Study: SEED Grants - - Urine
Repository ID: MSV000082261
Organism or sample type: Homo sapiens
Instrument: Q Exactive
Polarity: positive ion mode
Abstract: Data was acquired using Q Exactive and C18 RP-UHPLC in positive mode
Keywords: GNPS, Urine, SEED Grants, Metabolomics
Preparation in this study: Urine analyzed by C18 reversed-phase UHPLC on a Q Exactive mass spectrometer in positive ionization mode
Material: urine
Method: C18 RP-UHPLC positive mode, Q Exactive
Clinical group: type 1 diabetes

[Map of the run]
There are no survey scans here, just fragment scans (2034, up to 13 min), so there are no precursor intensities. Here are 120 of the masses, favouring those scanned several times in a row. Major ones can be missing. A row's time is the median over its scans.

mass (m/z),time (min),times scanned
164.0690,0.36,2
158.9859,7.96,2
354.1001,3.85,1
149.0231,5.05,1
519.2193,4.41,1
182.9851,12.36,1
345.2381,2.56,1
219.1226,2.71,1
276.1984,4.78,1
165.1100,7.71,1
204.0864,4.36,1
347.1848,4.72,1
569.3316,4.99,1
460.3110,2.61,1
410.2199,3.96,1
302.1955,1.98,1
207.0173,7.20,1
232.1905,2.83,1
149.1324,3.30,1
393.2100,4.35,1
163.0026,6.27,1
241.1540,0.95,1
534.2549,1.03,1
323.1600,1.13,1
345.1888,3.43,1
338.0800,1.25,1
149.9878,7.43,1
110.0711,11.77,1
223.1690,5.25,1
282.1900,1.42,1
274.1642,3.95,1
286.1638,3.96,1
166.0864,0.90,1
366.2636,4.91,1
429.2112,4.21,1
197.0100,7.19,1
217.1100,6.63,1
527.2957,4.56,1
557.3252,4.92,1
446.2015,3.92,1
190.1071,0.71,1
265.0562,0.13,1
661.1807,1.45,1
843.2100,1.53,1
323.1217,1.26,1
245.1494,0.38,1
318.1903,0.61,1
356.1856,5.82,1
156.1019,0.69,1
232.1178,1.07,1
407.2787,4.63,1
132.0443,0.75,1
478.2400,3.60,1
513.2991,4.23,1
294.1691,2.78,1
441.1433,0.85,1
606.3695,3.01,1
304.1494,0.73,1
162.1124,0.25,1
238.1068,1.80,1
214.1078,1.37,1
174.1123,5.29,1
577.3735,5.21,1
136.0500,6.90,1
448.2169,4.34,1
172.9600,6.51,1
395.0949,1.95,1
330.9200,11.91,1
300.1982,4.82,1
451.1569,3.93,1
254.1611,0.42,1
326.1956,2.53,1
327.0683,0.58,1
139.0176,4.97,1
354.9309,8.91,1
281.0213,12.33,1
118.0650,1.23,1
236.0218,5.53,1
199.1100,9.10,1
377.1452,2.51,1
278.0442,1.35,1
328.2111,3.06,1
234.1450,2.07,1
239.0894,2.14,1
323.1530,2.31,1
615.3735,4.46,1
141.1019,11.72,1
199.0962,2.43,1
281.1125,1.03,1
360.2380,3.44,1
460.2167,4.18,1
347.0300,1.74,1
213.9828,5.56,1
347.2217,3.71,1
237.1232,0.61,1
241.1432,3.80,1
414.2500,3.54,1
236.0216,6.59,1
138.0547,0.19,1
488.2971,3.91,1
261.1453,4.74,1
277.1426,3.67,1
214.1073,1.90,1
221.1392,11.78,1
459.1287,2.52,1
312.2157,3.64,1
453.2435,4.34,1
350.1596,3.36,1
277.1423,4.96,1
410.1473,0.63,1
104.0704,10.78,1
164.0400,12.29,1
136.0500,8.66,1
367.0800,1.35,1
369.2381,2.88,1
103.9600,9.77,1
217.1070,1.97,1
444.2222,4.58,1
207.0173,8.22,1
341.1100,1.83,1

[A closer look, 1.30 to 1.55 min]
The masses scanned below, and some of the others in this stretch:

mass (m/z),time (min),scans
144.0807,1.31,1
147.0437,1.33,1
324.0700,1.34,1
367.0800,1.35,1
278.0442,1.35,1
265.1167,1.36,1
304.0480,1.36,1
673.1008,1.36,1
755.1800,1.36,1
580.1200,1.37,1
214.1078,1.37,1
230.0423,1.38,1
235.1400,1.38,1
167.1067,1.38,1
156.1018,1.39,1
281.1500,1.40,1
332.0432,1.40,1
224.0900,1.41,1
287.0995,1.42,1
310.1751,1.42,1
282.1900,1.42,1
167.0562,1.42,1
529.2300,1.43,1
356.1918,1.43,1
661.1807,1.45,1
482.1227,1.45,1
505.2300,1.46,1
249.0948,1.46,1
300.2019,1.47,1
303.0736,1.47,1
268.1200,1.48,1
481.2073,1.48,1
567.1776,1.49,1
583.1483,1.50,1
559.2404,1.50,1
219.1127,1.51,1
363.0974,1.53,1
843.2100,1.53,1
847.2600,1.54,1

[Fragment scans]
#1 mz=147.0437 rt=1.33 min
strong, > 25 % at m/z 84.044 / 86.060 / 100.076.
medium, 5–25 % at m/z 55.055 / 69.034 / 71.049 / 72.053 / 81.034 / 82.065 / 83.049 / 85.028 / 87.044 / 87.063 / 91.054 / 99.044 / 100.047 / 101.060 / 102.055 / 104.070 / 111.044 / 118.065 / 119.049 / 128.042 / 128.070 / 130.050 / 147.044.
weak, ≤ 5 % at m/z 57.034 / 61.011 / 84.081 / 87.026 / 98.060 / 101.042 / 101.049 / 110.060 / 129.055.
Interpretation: The ion is C9H7O2+. This scan alone may not settle the call. Much of the strong signal is not assigned to this ion.

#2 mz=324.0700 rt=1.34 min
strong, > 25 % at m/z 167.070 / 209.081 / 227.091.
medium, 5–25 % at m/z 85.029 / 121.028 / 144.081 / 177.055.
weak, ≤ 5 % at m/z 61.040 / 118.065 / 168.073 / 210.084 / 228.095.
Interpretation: Small ions: 144.081 C10H10N+, 85.029 C4H5O2+.

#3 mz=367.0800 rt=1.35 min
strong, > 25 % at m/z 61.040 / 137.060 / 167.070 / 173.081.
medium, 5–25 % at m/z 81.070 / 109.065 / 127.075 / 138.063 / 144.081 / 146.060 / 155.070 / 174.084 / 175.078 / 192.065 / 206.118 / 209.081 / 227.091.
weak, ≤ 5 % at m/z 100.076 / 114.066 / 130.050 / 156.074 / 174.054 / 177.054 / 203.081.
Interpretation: Tentative formulas, best first: C12H19N2O9S+, score 0.82. If right, neutral C12H18N2O9S, [M+H]+. Assuming C12H19N2O9S+: assigned product ions: 227.091 C11H15O5+, 209.081 C11H13O4+, 203.081 C11H11N2O2+, 192.065 C10H10NO3+, 177.054 C10H9O3+, 175.078 C8H15O2S+, 174.054 C10H8NO2+, 173.081 C8H13O4+, 167.070 C9H11O3+, 155.070 C8H11O3+, 146.060 C9H8NO+, 144.081 C10H10N+, 137.060 C8H9O2+, 127.075 C7H11O2+, 109.065 C7H9O+, 100.076 C5H10NO+, 81.070 C6H9+.

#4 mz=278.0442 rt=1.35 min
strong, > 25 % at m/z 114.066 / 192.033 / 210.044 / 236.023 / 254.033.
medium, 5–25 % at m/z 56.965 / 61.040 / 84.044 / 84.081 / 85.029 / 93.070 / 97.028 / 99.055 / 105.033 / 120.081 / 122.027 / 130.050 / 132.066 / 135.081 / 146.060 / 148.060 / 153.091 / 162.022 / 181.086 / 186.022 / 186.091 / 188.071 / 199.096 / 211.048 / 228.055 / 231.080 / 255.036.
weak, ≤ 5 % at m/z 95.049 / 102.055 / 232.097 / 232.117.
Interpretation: Small ions: 148.060 C5H10NO4+, 132.066 C5H10NO3+, 130.050 C5H8NO3+, 120.081 C8H10N+, 114.066 C4H8N3O+, 99.055 C4H7N2O+, 97.028 C5H5O2+, 93.070 C7H9+, 85.029 C4H5O2+, 84.081 C5H10N+, 84.044 C4H6NO+. Possible markers: 84.081 (lysine or pipecolate immonium).

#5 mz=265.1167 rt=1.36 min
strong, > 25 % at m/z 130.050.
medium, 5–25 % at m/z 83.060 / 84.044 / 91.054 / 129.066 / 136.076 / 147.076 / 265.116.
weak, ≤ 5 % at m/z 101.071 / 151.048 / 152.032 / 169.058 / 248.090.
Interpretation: [M+H]+, C13H16N2O4, N=C(O)CCC(N=C(O)Cc1ccccc1)C(=O)O, Phenylacetylglutamine [level 2].
Peaks:
- m/z 265.116 C13H17N2O4+ precursor
- m/z 147.076 C5H11N2O3+ loss of C8H6O
- m/z 136.076 C8H10NO+ loss of C5H7NO3
- m/z 130.050 C5H8NO3+ loss of C8H9NO
- m/z 129.066 C5H9N2O2+ loss of C8H8O2
- m/z 101.071 C4H9N2O+ loss of C9H8O3
- m/z 91.054 C7H7+ benzyl/tropylium
- m/z 84.044 C4H6NO+ loss of C9H11NO3
- m/z 83.060 C4H7N2+ loss of C9H10O4

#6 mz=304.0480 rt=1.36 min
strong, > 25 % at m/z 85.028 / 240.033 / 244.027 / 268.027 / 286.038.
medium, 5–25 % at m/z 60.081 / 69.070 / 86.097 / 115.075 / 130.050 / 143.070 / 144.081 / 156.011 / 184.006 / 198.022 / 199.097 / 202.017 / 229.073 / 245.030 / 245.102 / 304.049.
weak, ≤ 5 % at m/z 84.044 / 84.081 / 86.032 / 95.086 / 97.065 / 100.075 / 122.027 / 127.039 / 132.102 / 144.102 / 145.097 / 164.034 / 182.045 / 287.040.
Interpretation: Likely formula C11H13NO7S ([M+H]+, ion C11H14NO7S+). Confidence 0.76.
Peaks:
- m/z 304.049 C11H14NO7S+ precursor
- m/z 286.038 C11H12NO6S+ loss of H2O
- m/z 268.027 C11H10NO5S+ loss of 2 H2O
- m/z 244.027 C9H10NO5S+ loss of C2H4O2
- m/z 240.033 C10H10NO4S+ loss of CH2O2 + H2O
- m/z 202.017 C7H8NO4S+ loss of C4H6O3
- m/z 198.022 C8H8NO3S+ loss of C3H6O4
- m/z 184.006 C7H6NO3S+ loss of C4H8O4
- m/z 164.034 C8H6NO3+ loss of C3H8O4S
- m/z 156.011 C6H6NO2S+ loss of C5H8O5
- m/z 144.081 C10H10N+ loss of CH4O7S
- m/z 143.070 C7H11O3+ loss of C4H3NO4S
- m/z 130.050 C5H8NO3+ loss of C6H6O4S
- m/z 127.039 C6H7O3+ loss of C5H7NO4S
- m/z 115.075 C6H11O2+ loss of C5H3NO5S
- m/z 85.028 C4H5O2+
- m/z 69.070 C5H9+
- m/z 60.081 C3H10N+

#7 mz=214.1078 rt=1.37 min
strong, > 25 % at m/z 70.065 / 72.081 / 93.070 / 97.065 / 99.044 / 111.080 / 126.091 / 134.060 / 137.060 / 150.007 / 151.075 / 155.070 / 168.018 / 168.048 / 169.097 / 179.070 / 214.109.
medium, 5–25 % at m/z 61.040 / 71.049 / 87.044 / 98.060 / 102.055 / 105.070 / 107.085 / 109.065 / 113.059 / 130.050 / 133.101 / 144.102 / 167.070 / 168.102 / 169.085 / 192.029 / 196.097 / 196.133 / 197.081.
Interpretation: Likely formula C10H15NO4 ([M+H]+, ion C10H16NO4+). Confidence 0.80.
Peaks:
- m/z 214.109 C10H16NO4+ precursor
- m/z 197.081 C10H13O4+ loss of NH3
- m/z 196.097 C10H14NO3+ loss of H2O
- m/z 179.070 C10H11O3+ loss of H2O + NH3
- m/z 169.085 C9H13O3+ loss of CH3NO
- m/z 168.102 C9H14NO2+ loss of CH2O2
- m/z 167.070 C9H11O3+ loss of CH5NO
- m/z 155.070 C8H11O3+ loss of C2H5NO
- m/z 151.075 C9H11O2+ loss of CH5NO2
- m/z 144.102 C7H14NO2+ loss of C3H2O2
- m/z 137.060 C8H9O2+ loss of C2H7NO2
- m/z 134.060 C8H8NO+
- m/z 130.050 C5H8NO3+ loss of C5H8O
- m/z 126.091 C7H12NO+ loss of C3H4O3
- m/z 113.059 C6H9O2+ loss of C4H7NO2
- m/z 111.080 C7H11O+ loss of C3H5NO3
- m/z 109.065 C7H9O+ loss of C3H7NO3
- m/z 107.085 C8H11+ loss of C2H5NO4
- m/z 105.070 C8H9+ loss of C2H7NO4
- m/z 102.055 C4H8NO2+ loss of C6H8O2
- m/z 99.044 C5H7O2+ loss of C5H9NO2
- m/z 98.060 C5H8NO+ loss of C5H8O3
- m/z 97.065 C6H9O+ loss of C4H7NO3
- m/z 93.070 C7H9+ loss of C3H7NO4
- m/z 87.044 C4H7O2+ loss of C6H9NO2
- m/z 72.081 C4H10N+ loss of C6H6O4
- m/z 71.049 C4H7O+ loss of C6H9NO3
- m/z 70.065 C4H8N+ loss of C6H8O4

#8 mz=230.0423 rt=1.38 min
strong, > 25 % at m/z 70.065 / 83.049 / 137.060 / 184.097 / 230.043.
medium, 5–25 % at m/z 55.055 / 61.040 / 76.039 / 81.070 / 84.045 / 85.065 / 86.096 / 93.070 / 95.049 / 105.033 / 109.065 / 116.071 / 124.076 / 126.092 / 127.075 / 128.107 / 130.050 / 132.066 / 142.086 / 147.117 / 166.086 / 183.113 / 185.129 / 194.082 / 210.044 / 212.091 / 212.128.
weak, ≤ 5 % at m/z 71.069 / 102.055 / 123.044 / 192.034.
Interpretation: Best ion formula, uncertain: C7H13KNO5+. Confidence 0.63.
Peaks:
- m/z 230.043 C7H13KNO5+ precursor
- m/z 132.066 C5H10NO3+ loss of C2H3KO2
- m/z 130.050 C5H8NO3+ loss of C2H5KO2
- m/z 127.075 C7H11O2+ loss of H2KNO3
- m/z 123.044 C7H7O2+
- m/z 116.071 C5H10NO2+ loss of C2H3KO3
- m/z 109.065 C7H9O+
- m/z 105.033 C7H5O+
- m/z 102.055 C4H8NO2+ loss of C3H5KO3
- m/z 95.049 C6H7O+
- m/z 93.070 C7H9+
- m/z 86.096 C5H12N+ loss of C2HKO5
- m/z 85.065 C5H9O+ loss of C2H4KNO4
- m/z 84.045 C4H6NO+ loss of C3H7KO4
- m/z 83.049 C5H7O+ loss of C2H6KNO4
- m/z 81.070 C6H9+ loss of CH4KNO5
- m/z 76.039 C2H6NO2+ loss of C5H7KO3
- m/z 70.065 C4H8N+ loss of C3H5KO5
- m/z 55.055 C4H7+ loss of C3H6KNO5

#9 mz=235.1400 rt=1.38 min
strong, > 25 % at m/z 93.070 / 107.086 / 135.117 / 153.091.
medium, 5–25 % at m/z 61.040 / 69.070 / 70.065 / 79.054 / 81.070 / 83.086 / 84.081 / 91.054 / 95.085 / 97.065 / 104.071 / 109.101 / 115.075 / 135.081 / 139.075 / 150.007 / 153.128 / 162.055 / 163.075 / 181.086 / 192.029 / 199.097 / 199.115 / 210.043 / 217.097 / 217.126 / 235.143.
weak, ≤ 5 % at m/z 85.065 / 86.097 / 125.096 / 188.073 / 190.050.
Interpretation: Small ions: 153.128 C10H17O+, 135.117 C10H15+, 115.075 C6H11O2+, 109.101 C8H13+, 107.086 C8H11+, 104.071 C4H10NO2+, 97.065 C6H9O+, 95.085 C7H11+, 93.070 C7H9+, 84.081 C5H10N+, 83.086 C6H11+, 81.070 C6H9+, 79.054 C6H7+, 70.065 C4H8N+. Possible markers: 70.065 (proline immonium).

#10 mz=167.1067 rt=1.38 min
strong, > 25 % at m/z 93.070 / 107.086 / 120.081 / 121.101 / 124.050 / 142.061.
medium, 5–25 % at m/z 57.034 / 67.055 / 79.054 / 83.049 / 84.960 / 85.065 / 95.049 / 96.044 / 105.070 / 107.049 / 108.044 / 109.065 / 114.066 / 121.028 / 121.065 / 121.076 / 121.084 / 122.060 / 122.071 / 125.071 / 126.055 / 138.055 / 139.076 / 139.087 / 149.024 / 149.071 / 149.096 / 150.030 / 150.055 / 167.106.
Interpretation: Precursor loses H2O to 149.096, CH2O2 to 121.101, C2H6O to 121.065, C2H4O2 to 107.086. Small ions: 149.096 C10H13O+, 139.087 C7H11N2O+, 139.076 C8H11O2+, 125.071 C6H9N2O+, 124.050 C5H6N3O+, 122.060 C7H8NO+, 121.101 C9H13+, 121.076 C7H9N2+, 121.065 C8H9O+, 120.081 C8H10N+, 109.065 C7H9O+, 108.044 C6H6NO+, 107.086 C8H11+, 107.049 C7H7O+, 105.070 C8H9+, 96.044 C5H6NO+, 95.049 C6H7O+, 93.070 C7H9+, 85.065 C5H9O+, 83.049 C5H7O+, 79.054 C6H7+, 67.055 C5H7+, 57.034 C3H5O+. Possible markers: 120.081 (phenylalanine immonium).

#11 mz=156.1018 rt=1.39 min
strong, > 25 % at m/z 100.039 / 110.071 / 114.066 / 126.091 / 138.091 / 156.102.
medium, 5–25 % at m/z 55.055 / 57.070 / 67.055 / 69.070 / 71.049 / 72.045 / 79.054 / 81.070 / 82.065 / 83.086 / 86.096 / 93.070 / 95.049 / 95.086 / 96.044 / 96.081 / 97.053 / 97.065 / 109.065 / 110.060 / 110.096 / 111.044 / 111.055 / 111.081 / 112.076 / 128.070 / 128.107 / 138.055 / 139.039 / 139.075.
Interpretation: The ion is C8H14NO2+. Confidence 0.97.
Peaks:
- m/z 156.102 C8H14NO2+ precursor
- m/z 139.075 C8H11O2+ loss of NH3
- m/z 138.091 C8H12NO+ loss of H2O
- m/z 128.107 C7H14NO+ loss of CO
- m/z 128.070 C6H10NO2+ loss of C2H4
- m/z 126.091 C7H12NO+ loss of CH2O
- m/z 112.076 C6H10NO+ loss of C2H4O
- m/z 111.081 C7H11O+ loss of CH3NO
- m/z 111.044 C6H7O2+ loss of C2H7N
- m/z 110.096 C7H12N+ loss of CH2O2
- m/z 110.060 C6H8NO+ loss of C2H6O
- m/z 109.065 C7H9O+ loss of CH5NO
- m/z 100.039 C4H6NO2+ loss of C4H8
- m/z 97.065 C6H9O+ loss of C2H5NO
- m/z 96.081 C6H10N+ loss of C2H4O2
- m/z 96.044 C5H6NO+ loss of C3H8O
- m/z 95.086 C7H11+ loss of CH3NO2
- m/z 95.049 C6H7O+ loss of C2H7NO
- m/z 93.070 C7H9+ loss of CH5NO2
- m/z 86.096 C5H12N+ loss of C3H2O2
- m/z 83.086 C6H11+ loss of C2H3NO2
- m/z 82.065 C5H8N+ loss of C3H6O2
- m/z 81.070 C6H9+ loss of C2H5NO2
- m/z 79.054 C6H7+ loss of C2H7NO2
- m/z 72.045 C3H6NO+ loss of C5H8O
- m/z 71.049 C4H7O+ loss of C4H7NO
- m/z 69.070 C5H9+ loss of C3H5NO2
- m/z 67.055 C5H7+ loss of C3H7NO2
- m/z 57.070 C4H9+ loss of C4H5NO2
- m/z 55.055 C4H7+ loss of C4H7NO2

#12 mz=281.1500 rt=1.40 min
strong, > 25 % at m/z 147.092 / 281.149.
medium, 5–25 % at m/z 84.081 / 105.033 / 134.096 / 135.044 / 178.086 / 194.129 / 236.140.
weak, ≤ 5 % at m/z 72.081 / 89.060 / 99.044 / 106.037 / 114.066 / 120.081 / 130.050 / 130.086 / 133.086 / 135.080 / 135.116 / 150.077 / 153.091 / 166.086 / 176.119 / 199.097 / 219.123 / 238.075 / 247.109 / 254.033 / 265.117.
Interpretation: Tentative formulas, best first: C14H21N2O4+, score 0.13. Small ions: 147.092 C9H11N2+, 134.096 C9H12N+, 133.086 C6H13O3+, 130.086 C6H12NO2+, 120.081 C8H10N+, 84.081 C5H10N+, 72.081 C4H10N+. Possible markers: 84.081 (lysine or pipecolate immonium).

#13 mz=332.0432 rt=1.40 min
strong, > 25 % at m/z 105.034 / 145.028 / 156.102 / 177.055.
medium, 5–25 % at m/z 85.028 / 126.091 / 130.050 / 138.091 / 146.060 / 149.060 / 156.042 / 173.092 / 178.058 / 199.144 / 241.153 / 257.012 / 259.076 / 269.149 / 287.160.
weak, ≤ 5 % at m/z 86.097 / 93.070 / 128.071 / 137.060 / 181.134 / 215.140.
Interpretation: Tentative formulas, best first: C12H14NO8S+, score 0.47. Small ions: 138.091 C8H12NO+, 130.050 C5H8NO3+, 126.091 C7H12NO+, 85.028 C4H5O2+.

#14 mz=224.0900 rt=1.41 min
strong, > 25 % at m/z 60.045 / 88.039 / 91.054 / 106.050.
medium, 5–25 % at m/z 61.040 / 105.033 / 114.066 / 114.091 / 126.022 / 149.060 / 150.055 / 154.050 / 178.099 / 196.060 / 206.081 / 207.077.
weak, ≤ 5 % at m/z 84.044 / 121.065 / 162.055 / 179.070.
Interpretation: Tentatively phenylacetylserine, O=C(Cc1ccccc1)NC(CO)C(=O)O (C11H13NO4, [M+H]+). Confidence 0.57.
Peaks:
- m/z 206.081 C11H12NO3+ loss of H2O
- m/z 196.060 C9H10NO4+ loss of C2H4
- m/z 162.055 C9H8NO2+ loss of C2H6O2
- m/z 154.050 C7H8NO3+ loss of C4H6O
- m/z 150.055 C8H8NO2+ loss of C3H6O2
- m/z 149.060 C9H9O2+ loss of C2H5NO2
- m/z 106.050 C3H8NO3+ loss of C8H6O
- m/z 105.033 C7H5O+ loss of C4H9NO3
- m/z 91.054 C7H7+ loss of C4H7NO4
- m/z 88.039 C3H6NO2+ loss of C8H8O2
- m/z 60.045 C2H6NO+ loss of C9H8O3
Possible structures for C11H13NO4 [M+H]+ (probability):
- phenylacetylserine, O=C(Cc1ccccc1)NC(CO)C(=O)O, p=0.57
- other, p=0.43

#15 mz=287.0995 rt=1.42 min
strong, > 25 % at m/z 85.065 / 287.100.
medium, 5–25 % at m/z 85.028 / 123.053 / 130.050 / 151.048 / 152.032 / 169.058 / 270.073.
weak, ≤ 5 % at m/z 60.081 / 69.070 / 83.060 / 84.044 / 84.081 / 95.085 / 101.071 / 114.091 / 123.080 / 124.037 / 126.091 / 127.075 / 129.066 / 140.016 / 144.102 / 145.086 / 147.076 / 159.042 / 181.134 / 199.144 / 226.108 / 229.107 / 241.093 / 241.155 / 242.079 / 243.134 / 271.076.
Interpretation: Comes out with scan 5, and the two masses fit one molecule, C13H16N2O4, as [M+H]+ there and [M+Na]+ here. Tentatively Phenylacetylglutamine, NC(=O)CCC(NC(=O)Cc1ccccc1)C(=O)O (C13H16N2O4, [M+Na]+). Confidence 0.65. Likely class: Carboxylic acids and derivatives.
Peaks:
- m/z 287.100 C13H16N2NaO4+ precursor
- m/z 270.073 C13H13NNaO4+ loss of NH3
- m/z 242.079 C12H13NNaO3+ loss of CH3NO
- m/z 229.107 C12H16NNaO2+•
- m/z 169.058 C5H10N2NaO3+ loss of C8H6O
- m/z 159.042 C8H8NaO2+ loss of C5H8N2O2
- m/z 152.032 C5H7NNaO3+ loss of C8H9NO
- m/z 151.048 C5H8N2NaO2+ loss of C8H8O2
- m/z 147.076 C5H11N2O3+ loss of C8H5NaO
- m/z 145.086 C7H13O3+ loss of C6H3N2NaO
- m/z 130.050 C5H8NO3+ loss of C8H8NNaO
- m/z 129.066 C5H9N2O2+ loss of C8H7NaO2
- m/z 127.075 C7H11O2+ loss of C6H5N2NaO2
- m/z 123.053 C4H8N2NaO+ loss of C9H8O3
- m/z 101.071 C4H9N2O+ loss of C9H7NaO3
- m/z 95.085 C7H11+ loss of C6H5N2NaO4
- m/z 85.065 C5H9O+
- m/z 85.028 C4H5O2+
- m/z 84.081 C5H10N+
- m/z 84.044 C4H6NO+
- m/z 60.081 C3H10N+
Possible structures for C13H16N2O4 [M+Na]+ (probability):
- Phenylacetylglutamine, NC(=O)CCC(NC(=O)Cc1ccccc1)C(=O)O, p=0.65
- other, p=0.35

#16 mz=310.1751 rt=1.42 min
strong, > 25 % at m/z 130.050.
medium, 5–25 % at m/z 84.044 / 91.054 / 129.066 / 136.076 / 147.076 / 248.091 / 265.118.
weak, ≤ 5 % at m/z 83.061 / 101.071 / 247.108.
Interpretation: Best ion formula, uncertain: C15H24N3O4+. Confidence 0.89.
Peaks:
- m/z 265.118 C13H17N2O4+ loss of C2H7N
- m/z 147.076 C5H11N2O3+ loss of C10H13NO
- m/z 136.076 C8H10NO+ loss of C7H14N2O3
- m/z 130.050 C5H8NO3+ loss of C10H16N2O
- m/z 129.066 C5H9N2O2+ loss of C10H15NO2
- m/z 91.054 C7H7+
- m/z 84.044 C4H6NO+

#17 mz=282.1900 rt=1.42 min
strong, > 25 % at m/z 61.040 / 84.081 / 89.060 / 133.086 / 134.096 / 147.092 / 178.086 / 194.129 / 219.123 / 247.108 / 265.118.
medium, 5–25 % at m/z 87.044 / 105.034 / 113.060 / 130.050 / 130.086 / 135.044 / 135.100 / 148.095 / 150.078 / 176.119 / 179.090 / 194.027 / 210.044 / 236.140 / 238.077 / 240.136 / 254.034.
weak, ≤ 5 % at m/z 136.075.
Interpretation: Best ion formula, uncertain: C12H28NO6+. Another ion of the same compound would help confirm this.

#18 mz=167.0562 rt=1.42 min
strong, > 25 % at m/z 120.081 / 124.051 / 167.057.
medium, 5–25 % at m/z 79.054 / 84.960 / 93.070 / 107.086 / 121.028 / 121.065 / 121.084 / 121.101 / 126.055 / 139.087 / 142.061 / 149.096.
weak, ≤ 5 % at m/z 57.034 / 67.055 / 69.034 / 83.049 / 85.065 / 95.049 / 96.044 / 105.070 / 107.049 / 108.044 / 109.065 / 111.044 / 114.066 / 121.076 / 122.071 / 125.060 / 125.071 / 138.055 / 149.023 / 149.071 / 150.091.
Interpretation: Likely formula C6H6N4O2 ([M+H]+, ion C6H7N4O2+).

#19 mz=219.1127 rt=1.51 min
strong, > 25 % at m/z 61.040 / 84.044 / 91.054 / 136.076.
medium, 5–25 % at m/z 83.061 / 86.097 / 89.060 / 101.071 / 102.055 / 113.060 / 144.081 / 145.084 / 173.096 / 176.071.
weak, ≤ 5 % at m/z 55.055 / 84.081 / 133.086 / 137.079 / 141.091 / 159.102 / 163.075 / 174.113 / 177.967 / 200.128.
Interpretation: The ion is C12H15N2O2+. Confidence 0.99. Likely class: Benzene and substituted derivatives.
Peaks:
- m/z 176.071 C10H10NO2+ loss of C2H5N
- m/z 163.075 C10H11O2+ loss of C2H4N2
- m/z 144.081 C10H10N+ loss of C2H5NO2
- m/z 141.091 C8H13O2+ loss of C4H2N2
- m/z 136.076 C8H10NO+ loss of C4H5NO
- m/z 113.060 C6H9O2+ loss of C6H6N2
- m/z 102.055 C4H8NO2+ loss of C8H7N
- m/z 101.071 C4H9N2O+ loss of C8H6O
- m/z 91.054 C7H7+ loss of C5H8N2O2
- m/z 84.044 C4H6NO+ loss of C8H9NO
- m/z 83.061 C4H7N2+ loss of C8H8O2

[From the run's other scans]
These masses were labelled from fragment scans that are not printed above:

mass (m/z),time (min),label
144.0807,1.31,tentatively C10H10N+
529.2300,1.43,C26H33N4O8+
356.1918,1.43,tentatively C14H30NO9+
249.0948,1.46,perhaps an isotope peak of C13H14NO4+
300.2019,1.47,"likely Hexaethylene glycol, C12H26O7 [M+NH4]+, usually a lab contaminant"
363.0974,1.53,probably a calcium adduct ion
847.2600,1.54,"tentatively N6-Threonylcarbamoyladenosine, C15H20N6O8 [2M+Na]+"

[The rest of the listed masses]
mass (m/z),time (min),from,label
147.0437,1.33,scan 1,probably C9H7O2+ (the spectrum may be mixed)
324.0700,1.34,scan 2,unknown
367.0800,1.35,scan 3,unknown
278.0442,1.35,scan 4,unknown
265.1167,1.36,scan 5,"putatively Phenylacetylglutamine, C13H16N2O4 [M+H]+"
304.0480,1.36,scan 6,probably C11H13NO7S [M+H]+
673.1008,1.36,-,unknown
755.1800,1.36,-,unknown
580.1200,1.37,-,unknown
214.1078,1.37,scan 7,probably C10H15NO4 [M+H]+
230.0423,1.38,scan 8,tentatively C7H13KNO5+
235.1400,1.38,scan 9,unknown
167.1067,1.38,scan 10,unknown
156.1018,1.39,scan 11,C8H14NO2+
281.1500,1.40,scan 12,unknown
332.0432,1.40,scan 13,unknown
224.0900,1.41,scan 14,"tentatively phenylacetylserine, C11H13NO4 [M+H]+"
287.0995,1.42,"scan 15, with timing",probably [M+Na]+ of the molecule that gives 265.1167 (putatively Phenylacetylglutamine)
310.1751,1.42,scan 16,tentatively C15H24N3O4+
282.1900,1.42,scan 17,tentatively C12H28NO6+
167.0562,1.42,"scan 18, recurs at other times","probably C6H6N4O2 [M+H]+ (perhaps background, or a peak's tail)"
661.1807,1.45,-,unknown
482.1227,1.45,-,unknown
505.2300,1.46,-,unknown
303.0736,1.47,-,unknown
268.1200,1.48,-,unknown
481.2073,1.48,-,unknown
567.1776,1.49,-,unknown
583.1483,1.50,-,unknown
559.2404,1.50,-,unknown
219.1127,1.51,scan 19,C12H15N2O2+
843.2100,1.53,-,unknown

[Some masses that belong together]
- At 1.36 min, 2 masses probably come from one molecule, putatively Phenylacetylglutamine (C13H16N2O4): 265.1167 [M+H]+ and 287.0995 [M+Na]+.